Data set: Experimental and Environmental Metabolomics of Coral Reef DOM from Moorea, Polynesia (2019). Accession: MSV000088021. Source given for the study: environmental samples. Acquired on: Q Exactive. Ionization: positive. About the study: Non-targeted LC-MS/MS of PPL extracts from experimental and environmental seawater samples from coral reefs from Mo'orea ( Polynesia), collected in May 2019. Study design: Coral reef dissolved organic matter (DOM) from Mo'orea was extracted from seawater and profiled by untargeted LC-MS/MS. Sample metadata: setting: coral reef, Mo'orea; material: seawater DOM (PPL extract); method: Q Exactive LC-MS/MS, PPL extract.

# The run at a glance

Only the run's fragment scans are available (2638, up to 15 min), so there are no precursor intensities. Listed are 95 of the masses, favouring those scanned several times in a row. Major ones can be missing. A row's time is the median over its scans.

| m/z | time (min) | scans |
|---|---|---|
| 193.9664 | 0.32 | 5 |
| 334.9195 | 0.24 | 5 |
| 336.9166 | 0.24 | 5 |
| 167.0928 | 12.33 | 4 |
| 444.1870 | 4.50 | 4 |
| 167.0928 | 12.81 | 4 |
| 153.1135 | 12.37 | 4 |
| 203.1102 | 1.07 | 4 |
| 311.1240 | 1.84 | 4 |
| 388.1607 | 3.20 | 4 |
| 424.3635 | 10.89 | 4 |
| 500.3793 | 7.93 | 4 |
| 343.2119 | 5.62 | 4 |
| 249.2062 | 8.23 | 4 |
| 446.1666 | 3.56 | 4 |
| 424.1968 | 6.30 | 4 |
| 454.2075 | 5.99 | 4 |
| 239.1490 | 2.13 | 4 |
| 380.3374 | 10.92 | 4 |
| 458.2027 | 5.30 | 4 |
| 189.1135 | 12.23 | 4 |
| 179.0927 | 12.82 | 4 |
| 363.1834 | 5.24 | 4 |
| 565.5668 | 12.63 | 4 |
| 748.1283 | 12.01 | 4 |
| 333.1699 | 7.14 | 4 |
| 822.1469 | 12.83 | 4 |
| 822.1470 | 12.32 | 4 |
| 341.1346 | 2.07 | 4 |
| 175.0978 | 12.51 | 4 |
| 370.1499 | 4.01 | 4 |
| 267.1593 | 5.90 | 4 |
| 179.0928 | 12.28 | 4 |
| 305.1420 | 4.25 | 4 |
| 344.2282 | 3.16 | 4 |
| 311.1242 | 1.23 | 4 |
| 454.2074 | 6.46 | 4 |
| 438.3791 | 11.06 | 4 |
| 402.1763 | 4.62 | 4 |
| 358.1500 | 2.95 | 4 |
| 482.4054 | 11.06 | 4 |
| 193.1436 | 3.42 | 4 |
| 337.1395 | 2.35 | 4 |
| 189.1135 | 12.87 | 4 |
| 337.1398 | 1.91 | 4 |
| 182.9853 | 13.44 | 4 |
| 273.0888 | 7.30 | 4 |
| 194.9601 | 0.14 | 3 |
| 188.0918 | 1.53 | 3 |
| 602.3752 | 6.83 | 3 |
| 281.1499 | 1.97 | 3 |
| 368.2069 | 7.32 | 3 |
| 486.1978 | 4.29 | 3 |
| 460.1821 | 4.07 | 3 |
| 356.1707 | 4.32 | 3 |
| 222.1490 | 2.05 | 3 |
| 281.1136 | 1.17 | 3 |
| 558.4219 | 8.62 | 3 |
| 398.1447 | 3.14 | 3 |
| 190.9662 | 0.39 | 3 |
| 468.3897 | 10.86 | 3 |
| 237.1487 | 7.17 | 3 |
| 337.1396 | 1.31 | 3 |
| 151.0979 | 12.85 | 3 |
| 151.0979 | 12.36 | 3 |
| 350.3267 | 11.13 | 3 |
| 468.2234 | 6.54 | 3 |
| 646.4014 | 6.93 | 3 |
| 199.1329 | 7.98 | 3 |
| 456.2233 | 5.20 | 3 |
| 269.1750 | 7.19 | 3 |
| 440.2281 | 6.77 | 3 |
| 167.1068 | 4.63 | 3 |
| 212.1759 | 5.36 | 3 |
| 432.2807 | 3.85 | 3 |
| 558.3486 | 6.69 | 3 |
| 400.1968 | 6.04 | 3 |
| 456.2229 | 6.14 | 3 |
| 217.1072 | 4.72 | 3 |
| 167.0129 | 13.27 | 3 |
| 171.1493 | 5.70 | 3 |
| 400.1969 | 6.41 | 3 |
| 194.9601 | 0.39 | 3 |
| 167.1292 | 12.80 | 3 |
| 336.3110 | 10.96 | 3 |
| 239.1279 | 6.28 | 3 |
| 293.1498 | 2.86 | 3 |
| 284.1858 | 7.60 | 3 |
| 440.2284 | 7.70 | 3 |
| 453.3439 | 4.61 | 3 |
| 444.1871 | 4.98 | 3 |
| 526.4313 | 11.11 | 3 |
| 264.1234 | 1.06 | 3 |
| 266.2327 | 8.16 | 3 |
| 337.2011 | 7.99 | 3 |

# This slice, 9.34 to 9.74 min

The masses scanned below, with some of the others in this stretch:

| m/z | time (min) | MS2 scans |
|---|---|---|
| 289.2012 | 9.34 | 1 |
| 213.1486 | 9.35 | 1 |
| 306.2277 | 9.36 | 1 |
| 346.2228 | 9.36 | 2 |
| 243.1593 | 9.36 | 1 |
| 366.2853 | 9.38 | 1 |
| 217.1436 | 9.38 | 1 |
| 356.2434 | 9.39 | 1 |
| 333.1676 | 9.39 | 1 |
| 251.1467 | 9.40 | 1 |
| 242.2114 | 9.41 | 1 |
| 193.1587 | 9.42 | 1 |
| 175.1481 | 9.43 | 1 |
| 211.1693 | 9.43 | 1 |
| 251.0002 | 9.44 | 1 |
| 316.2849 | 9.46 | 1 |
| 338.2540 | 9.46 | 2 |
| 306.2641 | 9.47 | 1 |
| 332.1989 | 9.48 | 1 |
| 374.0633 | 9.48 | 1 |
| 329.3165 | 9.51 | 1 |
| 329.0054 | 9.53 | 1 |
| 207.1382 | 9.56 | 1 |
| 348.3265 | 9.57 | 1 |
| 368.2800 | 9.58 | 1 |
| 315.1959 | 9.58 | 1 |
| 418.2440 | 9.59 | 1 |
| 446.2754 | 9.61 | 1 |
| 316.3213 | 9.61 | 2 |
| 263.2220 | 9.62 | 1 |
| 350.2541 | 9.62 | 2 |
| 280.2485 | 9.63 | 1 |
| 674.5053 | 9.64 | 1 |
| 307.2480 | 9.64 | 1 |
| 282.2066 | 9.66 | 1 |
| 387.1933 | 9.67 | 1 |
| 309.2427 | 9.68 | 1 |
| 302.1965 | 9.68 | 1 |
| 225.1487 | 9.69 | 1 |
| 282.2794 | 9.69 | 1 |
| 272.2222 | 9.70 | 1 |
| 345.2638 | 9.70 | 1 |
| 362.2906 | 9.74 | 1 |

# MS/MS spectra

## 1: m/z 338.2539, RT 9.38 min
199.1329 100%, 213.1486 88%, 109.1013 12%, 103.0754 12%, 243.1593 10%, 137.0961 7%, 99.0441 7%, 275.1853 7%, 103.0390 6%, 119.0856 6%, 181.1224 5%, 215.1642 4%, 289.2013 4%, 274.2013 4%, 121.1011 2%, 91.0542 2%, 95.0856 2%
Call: Ion C16H36NO6+, likely [M+NH4]+ of C16H32O6; structure open. Some main peaks are unassigned, so the spectrum may be mixed.

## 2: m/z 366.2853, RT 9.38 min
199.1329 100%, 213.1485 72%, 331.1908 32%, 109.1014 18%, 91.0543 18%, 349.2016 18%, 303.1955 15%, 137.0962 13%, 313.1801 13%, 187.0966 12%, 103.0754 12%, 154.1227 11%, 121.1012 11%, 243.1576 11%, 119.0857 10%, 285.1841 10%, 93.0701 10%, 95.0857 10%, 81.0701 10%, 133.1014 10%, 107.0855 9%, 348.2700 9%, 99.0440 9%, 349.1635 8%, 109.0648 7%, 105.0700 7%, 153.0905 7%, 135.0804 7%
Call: Ion formula probably C18H40NO6+. Another ion of the same compound would help confirm this. Confidence 0.85.
Annotated peaks:
  199.1329 C11H19O3+
  187.0966 C9H15O4+
  154.1227 C9H16NO+
  153.0905 C9H13O2+
  137.0962 C9H13O+
  135.0804 C9H11O+
  133.1014 C10H13+
  121.1012 C9H13+
  119.0857 C9H11+
  109.1014 C8H13+
  109.0648 C7H9O+
  107.0855 C8H11+
  105.0700 C8H9+
  103.0754 C5H11O2+
  99.0440 C5H7O2+
  95.0857 C7H11+
  93.0701 C7H9+
  91.0543 C7H7+
  81.0701 C6H9+

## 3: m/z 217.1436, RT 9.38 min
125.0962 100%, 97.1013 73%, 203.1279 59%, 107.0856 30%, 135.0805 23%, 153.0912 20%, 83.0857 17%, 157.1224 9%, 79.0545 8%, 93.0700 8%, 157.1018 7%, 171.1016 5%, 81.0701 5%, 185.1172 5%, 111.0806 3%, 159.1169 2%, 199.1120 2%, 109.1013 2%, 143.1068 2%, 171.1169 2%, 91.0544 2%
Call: Likely Dimethyl azelate, COC(=O)CCCCCCCC(=O)OC (C11H20O4, [M+H]+). Confidence 0.71. Class: Fatty Acyls.
Ranked candidates for C11H20O4 [M+H]+:
  Dimethyl azelate, COC(=O)CCCCCCCC(=O)OC: 71%
  10-Methoxy-10-oxodecanoic acid, COC(=O)CCCCCCCCC(=O)O: 4%
  other: 25%
Annotated peaks:
  203.1279 C10H19O4+ loss of CH2
  185.1172 C10H17O3+ loss of CH4O
  171.1016 C9H15O3+ loss of C2H6O
  157.1224 C9H17O2+ from *CCCCCCCC(=O)OC
  153.0912 C9H13O2+
  135.0805 C9H11O+
  125.0962 C8H13O+ loss of C3H8O3
  107.0856 C8H11+
  97.1013 C7H13+
  93.0700 C7H9+
  83.0857 C6H11+
  81.0701 C6H9+
  79.0545 C6H7+

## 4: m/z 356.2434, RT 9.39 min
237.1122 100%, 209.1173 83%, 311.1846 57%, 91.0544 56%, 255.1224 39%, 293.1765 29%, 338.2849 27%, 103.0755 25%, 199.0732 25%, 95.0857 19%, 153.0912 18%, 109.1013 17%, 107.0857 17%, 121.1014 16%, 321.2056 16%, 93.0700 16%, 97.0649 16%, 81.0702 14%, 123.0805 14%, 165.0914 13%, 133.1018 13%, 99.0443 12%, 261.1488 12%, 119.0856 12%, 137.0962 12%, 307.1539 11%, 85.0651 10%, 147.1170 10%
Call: Ion C19H34NO5+, likely [M+NH4]+ of C19H30O5; structure open. Confidence 0.77.
Annotated peaks:
  321.2056 C19H29O4+ loss of H2O + NH3
  311.1846 C17H27O5+ loss of C2H7N
  261.1488 C16H21O3+
  255.1224 C13H19O5+
  209.1173 C12H17O3+
  165.0914 C10H13O2+
  153.0912 C9H13O2+
  147.1170 C11H15+
  137.0962 C9H13O+
  133.1018 C10H13+
  123.0805 C8H11O+
  121.1014 C9H13+
  119.0856 C9H11+
  109.1013 C8H13+
  107.0857 C8H11+
  103.0755 C5H11O2+
  99.0443 C5H7O2+
  97.0649 C6H9O+
  95.0857 C7H11+
  93.0700 C7H9+
  91.0544 C7H7+
  85.0651 C5H9O+
  81.0702 C6H9+

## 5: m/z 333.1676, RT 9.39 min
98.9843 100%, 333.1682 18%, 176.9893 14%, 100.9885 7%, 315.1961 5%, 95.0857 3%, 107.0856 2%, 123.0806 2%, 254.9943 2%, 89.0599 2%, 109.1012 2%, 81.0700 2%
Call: Ion formula probably C17H26NaO5+. A better scan would help confirm this. Confidence 0.80.

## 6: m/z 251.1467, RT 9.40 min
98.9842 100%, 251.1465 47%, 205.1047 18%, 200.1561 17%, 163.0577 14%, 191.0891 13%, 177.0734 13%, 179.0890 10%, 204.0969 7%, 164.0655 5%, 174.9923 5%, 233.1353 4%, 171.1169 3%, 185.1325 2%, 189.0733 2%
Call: Ion formula probably C15H23OS+. A better scan would help confirm this.

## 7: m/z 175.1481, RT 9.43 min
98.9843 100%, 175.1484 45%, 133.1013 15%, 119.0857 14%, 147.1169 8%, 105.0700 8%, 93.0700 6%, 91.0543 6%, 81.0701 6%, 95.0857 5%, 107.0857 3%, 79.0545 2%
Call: Composition C13H19+; not identified further. Possibly formed in the source. Some main peaks are unassigned, so the spectrum may be mixed.

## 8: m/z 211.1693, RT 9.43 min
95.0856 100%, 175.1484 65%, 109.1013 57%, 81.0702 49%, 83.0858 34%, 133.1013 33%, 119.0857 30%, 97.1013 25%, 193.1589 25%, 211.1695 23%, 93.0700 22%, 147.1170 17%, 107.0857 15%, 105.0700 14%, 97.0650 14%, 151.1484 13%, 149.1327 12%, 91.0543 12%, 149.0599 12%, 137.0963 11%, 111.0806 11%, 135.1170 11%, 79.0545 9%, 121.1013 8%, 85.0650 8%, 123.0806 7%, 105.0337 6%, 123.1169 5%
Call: Likely the lipid FA 13:1;O (C13H24O3, [M+H-H2O]+). Confidence 0.72.
Annotated peaks:
  211.1695 C13H23O2+ (precursor)
  193.1589 C13H21O+ loss of H2O
  175.1484 C13H19+ loss of 2 H2O
  151.1484 C11H19+ loss of C2H4O2
  149.1327 C11H17+ loss of C2H6O2
  147.1170 C11H15+
  137.0963 C9H13O+ loss of C4H10O
  135.1170 C10H15+ loss of C3H8O2
  133.1013 C10H13+
  123.1169 C9H15+ loss of C4H8O2
  123.0806 C8H11O+ loss of C5H12O
  121.1013 C9H13+ loss of C4H10O2
  111.0806 C7H11O+
  109.1013 C8H13+
  107.0857 C8H11+
  105.0700 C8H9+
  97.1013 C7H13+
  97.0650 C6H9O+
  95.0856 C7H11+
  93.0700 C7H9+
  91.0543 C7H7+
  85.0650 C5H9O+
  83.0858 C6H11+
  81.0702 C6H9+
  79.0545 C6H7+

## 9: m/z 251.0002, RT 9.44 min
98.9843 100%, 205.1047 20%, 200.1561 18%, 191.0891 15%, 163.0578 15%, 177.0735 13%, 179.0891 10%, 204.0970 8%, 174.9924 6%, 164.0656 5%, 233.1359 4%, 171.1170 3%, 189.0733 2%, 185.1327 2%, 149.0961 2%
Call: Tentatively Bis-(1-chloro-2-propyl) phosphate, CC(CCl)OP(=O)(O)OC(C)CCl (C6H13Cl2O4P, [M+H]+). Confidence 0.50. Class: Organic phosphoric acids and derivatives.
Ranked candidates for C6H13Cl2O4P [M+H]+:
  Bis-(1-chloro-2-propyl) phosphate, CC(CCl)OP(=O)(O)OC(C)CCl: 50%
  bis(2-chloropropyl) hydrogen phosphate, CC(Cl)COP(=O)(O)OCC(C)Cl: 4%
  other: 46%

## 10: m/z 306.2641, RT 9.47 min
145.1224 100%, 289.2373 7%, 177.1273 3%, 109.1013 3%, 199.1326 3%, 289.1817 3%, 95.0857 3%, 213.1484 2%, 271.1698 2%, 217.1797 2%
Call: Ion formula probably C16H36NO4+. Confidence 0.78.
Annotated peaks:
  289.2373 C16H33O4+ loss of NH3
  145.1224 C8H17O2+

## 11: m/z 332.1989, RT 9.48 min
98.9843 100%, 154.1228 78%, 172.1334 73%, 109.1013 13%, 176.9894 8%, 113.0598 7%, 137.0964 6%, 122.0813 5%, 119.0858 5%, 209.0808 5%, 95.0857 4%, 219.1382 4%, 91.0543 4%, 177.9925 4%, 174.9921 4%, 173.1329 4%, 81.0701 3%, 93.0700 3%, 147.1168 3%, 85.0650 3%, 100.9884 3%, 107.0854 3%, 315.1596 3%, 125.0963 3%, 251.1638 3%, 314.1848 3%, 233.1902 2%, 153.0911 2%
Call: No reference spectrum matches. Candidate ion formulas, none certain: C16H31NO4P+ 0.40. Low-mass fragments fit 172.1334 C9H18NO2+, 154.1228 C9H16NO+, 137.0964 C9H13O+, 122.0813 C4H12NO3+, 113.0598 C6H9O2+, 109.1013 C8H13+.

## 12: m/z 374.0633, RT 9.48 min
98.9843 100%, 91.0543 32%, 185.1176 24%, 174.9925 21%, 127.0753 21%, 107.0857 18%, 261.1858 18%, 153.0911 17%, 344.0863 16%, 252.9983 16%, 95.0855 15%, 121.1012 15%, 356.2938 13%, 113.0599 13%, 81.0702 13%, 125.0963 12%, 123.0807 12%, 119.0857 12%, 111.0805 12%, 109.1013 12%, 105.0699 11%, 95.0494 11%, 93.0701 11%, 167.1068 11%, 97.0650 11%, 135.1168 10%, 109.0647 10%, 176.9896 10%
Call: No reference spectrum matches. Candidate ion formulas, none certain: C14H17NO9P+ 0.64. The first would be C14H16NO9P as [M+H]+. If C14H17NO9P+: peaks explained: 167.1068 C10H15O2+, 153.0911 C9H13O2+, 135.1168 C10H15+, 127.0753 C7H11O2+, 125.0963 C8H13O+, 123.0807 C8H11O+, 121.1012 C9H13+, 119.0857 C9H11+, 113.0599 C6H9O2+, 111.0805 C7H11O+, 109.1013 C8H13+, 109.0647 C7H9O+, 107.0857 C8H11+, 105.0699 C8H9+, 98.9843 H4O4P+, 97.0650 C6H9O+, 95.0855 C7H11+, 95.0494 C6H7O+, 93.0701 C7H9+, 91.0543 C7H7+, 81.0702 C6H9+.

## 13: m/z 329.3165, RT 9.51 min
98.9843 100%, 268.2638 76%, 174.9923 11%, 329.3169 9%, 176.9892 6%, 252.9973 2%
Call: Ion C19H41N2O2+, likely [M+H]+ of C19H40N2O2; structure open. Some main peaks are unassigned, so the spectrum may be mixed.

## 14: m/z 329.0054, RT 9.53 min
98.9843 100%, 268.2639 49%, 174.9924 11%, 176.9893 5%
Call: Ion formula probably C9H19Cl3O4P+. The selected precursor is its M+2 isotope peak. Confidence 0.64.

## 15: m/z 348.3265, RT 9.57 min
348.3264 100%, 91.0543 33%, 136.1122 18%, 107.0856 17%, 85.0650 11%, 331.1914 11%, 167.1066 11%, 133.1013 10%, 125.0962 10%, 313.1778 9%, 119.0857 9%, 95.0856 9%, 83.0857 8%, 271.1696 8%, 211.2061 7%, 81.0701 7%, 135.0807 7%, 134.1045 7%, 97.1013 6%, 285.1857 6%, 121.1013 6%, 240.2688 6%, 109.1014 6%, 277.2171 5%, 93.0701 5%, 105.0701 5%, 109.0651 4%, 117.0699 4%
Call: Ion C23H42NO+, likely [M]+ of C23H42NO; structure open. Confidence 0.72. Class: Benzene and substituted derivatives.
Annotated peaks:
  348.3264 C23H42NO+ (precursor)
  240.2688 C16H34N+
  211.2061 C14H27O+
  136.1122 C9H14N+
  135.0807 C9H11O+
  133.1013 C10H13+
  125.0962 C8H13O+
  121.1013 C9H13+
  119.0857 C9H11+
  117.0699 C9H9+
  109.1014 C8H13+
  109.0651 C7H9O+
  107.0856 C8H11+
  105.0701 C8H9+
  97.1013 C7H13+
  95.0856 C7H11+
  93.0701 C7H9+
  91.0543 C7H7+
  85.0650 C5H9O+
  83.0857 C6H11+
  81.0701 C6H9+

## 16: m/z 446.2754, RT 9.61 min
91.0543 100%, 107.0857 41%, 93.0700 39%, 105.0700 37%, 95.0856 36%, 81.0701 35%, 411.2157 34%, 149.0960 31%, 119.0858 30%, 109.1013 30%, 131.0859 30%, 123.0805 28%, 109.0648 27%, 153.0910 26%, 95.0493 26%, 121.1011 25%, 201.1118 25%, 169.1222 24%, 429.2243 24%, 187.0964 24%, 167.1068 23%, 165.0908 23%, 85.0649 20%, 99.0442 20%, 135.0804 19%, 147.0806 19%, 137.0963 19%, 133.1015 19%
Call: Ion C22H40NO8+, likely [M+NH4]+ of C22H36O8; structure open. Confidence 0.83.
Annotated peaks:
  201.1118 C10H17O4+
  187.0964 C9H15O4+
  169.1222 C10H17O2+
  167.1068 C10H15O2+
  165.0908 C10H13O2+
  153.0910 C9H13O2+
  149.0960 C10H13O+
  147.0806 C10H11O+
  137.0963 C9H13O+
  135.0804 C9H11O+
  133.1015 C10H13+
  131.0859 C10H11+
  123.0805 C8H11O+
  121.1011 C9H13+
  119.0858 C9H11+
  109.1013 C8H13+
  109.0648 C7H9O+
  107.0857 C8H11+
  105.0700 C8H9+
  99.0442 C5H7O2+
  95.0856 C7H11+
  95.0493 C6H7O+
  93.0700 C7H9+
  91.0543 C7H7+
  85.0649 C5H9O+
  81.0701 C6H9+

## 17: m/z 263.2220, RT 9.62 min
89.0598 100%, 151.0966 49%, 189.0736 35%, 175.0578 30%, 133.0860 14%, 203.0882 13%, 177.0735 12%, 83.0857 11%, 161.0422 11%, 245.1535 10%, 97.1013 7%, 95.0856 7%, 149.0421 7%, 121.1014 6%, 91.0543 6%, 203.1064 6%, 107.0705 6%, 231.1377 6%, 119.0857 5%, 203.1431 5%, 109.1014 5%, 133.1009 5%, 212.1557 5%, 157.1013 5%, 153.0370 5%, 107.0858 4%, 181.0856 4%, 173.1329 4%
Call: Tentatively 2-[2-(2-octoxyethoxy)ethoxy]ethanol, CCCCCCCCOCCOCCOCCO or a related isomer (C14H30O4, [M+H]+). Confidence 0.50. Class: Organooxygen compounds.
Ranked candidates for C14H30O4 [M+H]+:
  2-[2-(2-octoxyethoxy)ethoxy]ethanol, CCCCCCCCOCCOCCOCCO: 14%
  other: 86%
Annotated peaks:
  151.0966 C6H15O4+
  133.1009 C10H13+
  121.1014 C9H13+
  119.0857 C9H11+
  109.1014 C8H13+
  107.0858 C8H11+
  107.0705 C4H11O3+
  97.1013 C7H13+
  95.0856 C7H11+
  91.0543 C7H7+
  83.0857 C6H11+

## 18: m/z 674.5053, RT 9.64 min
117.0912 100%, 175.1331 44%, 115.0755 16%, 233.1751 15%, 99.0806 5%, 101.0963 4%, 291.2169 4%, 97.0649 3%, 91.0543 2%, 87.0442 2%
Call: Likely PPG (11), CC(O)COC(C)COC(C)COC(C)COC(C)COC(C)COC(C)COC(C)COC(C)COC(C)COC(C)CO (C33H68O12, [M+NH4]+). Confidence 0.71. Class: Organooxygen compounds.
Ranked candidates for C33H68O12 [M+NH4]+:
  PPG (11), CC(O)COC(C)COC(C)COC(C)COC(C)COC(C)COC(C)COC(C)COC(C)COC(C)COC(C)CO: 71%
  other: 29%
Annotated peaks:
  233.1751 C12H25O4+
  175.1331 C9H19O3+
  117.0912 C6H13O2+
  115.0755 C6H11O2+
  101.0963 C6H13O+
  99.0806 C6H11O+

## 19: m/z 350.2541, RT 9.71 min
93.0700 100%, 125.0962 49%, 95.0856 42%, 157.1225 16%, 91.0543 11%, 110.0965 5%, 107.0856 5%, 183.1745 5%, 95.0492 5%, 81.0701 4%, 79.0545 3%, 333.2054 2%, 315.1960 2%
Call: Ion formula probably C17H36NO6+. Another ion of the same compound would help confirm this. Confidence 0.80.
Annotated peaks:
  183.1745 C12H23O+
  157.1225 C9H17O2+
  125.0962 C8H13O+
  110.0965 C7H12N+
  107.0856 C8H11+
  95.0856 C7H11+
  95.0492 C6H7O+
  93.0700 C7H9+
  91.0543 C7H7+

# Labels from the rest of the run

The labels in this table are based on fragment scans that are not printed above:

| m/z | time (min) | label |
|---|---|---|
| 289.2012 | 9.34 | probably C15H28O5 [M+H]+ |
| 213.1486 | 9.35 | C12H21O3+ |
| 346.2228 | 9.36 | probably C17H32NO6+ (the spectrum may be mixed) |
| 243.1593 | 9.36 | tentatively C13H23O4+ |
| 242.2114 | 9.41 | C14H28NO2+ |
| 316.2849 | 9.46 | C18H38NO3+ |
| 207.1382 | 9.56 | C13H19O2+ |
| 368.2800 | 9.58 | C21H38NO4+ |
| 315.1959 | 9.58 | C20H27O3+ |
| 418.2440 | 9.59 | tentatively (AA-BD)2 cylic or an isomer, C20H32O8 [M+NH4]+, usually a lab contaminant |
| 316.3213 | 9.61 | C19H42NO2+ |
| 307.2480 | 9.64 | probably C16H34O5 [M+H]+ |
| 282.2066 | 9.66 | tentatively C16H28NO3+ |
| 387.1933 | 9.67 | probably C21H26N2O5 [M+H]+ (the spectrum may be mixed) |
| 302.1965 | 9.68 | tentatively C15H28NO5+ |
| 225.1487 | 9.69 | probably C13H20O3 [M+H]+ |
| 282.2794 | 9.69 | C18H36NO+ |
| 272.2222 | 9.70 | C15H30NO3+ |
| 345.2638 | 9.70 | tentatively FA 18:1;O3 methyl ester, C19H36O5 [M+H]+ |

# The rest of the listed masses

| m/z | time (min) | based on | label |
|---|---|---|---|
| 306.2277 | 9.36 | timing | probably [M+NH4]+ of the molecule that gives 289.2012 (C15H28O5) |
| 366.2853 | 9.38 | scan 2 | tentatively C18H40NO6+ |
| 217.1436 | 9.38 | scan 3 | likely Dimethyl azelate, C11H20O4 [M+H]+ |
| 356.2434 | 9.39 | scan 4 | probably C19H30O5 [M+NH4]+ |
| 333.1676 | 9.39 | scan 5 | tentatively C17H26NaO5+ |
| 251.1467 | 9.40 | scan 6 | tentatively C15H23OS+ |
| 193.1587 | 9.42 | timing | probably [M+H-2H2O]+ of the molecule that gives 211.1693 (likely FA 13:1;O) |
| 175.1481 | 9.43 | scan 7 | probably C13H19+ (the spectrum may be mixed) |
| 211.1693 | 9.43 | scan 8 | likely FA 13:1;O, C13H24O3 [M+H-H2O]+ |
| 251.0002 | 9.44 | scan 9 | tentatively Bis-(1-chloro-2-propyl) phosphate, C6H13Cl2O4P [M+H]+, usually a lab contaminant |
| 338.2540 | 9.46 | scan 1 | probably C16H32O6 [M+NH4]+ (the spectrum may be mixed) |
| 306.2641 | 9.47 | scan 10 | tentatively C16H36NO4+ |
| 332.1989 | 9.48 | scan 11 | not assigned |
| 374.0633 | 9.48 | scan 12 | not assigned |
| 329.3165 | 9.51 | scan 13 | probably C19H40N2O2 [M+H]+ (the spectrum may be mixed) |
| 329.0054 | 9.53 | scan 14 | perhaps an isotope peak of C9H19Cl3O4P+ |
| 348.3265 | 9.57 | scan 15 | probably C23H42NO [M]+ |
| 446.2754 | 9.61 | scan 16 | probably C22H36O8 [M+NH4]+ |
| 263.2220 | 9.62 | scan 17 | tentatively 2-[2-(2-octoxyethoxy)ethoxy]ethanol or an isomer, C14H30O4 [M+H]+, usually a lab contaminant |
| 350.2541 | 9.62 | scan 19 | tentatively C17H36NO6+ |
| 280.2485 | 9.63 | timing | probably [M+NH4]+ of the molecule that gives 263.2220 (tentatively 2-[2-(2-octoxyethoxy)ethoxy]ethanol or an isomer), usually a lab contaminant |
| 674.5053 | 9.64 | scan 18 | likely PPG (11), C33H68O12 [M+NH4]+, usually a lab contaminant |
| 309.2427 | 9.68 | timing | probably [M+H-2H2O]+ of the molecule that gives 345.2638 (tentatively FA 18:1;O3 methyl ester) |
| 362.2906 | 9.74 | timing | probably [M+NH4]+ of the molecule that gives 345.2638 (tentatively FA 18:1;O3 methyl ester) |

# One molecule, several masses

- At 9.34 min, 2 masses probably come from one molecule, C15H28O5: 289.2012 [M+H]+ and 306.2277 [M+NH4]+.
- At 9.43 min, 2 masses probably come from one molecule, likely FA 13:1;O (C13H24O3): 211.1693 [M+H-H2O]+ and 193.1587 [M+H-2H2O]+.
- At 9.62 min, 2 masses probably come from one molecule, tentatively 2-[2-(2-octoxyethoxy)ethoxy]ethanol or an isomer (C14H30O4), usually a lab contaminant: 263.2220 [M+H]+ and 280.2485 [M+NH4]+.
- At 9.70 min, 3 masses probably come from one molecule, tentatively FA 18:1;O3 methyl ester (C19H36O5): 345.2638 [M+H]+, 362.2906 [M+NH4]+ and 309.2427 [M+H-2H2O]+.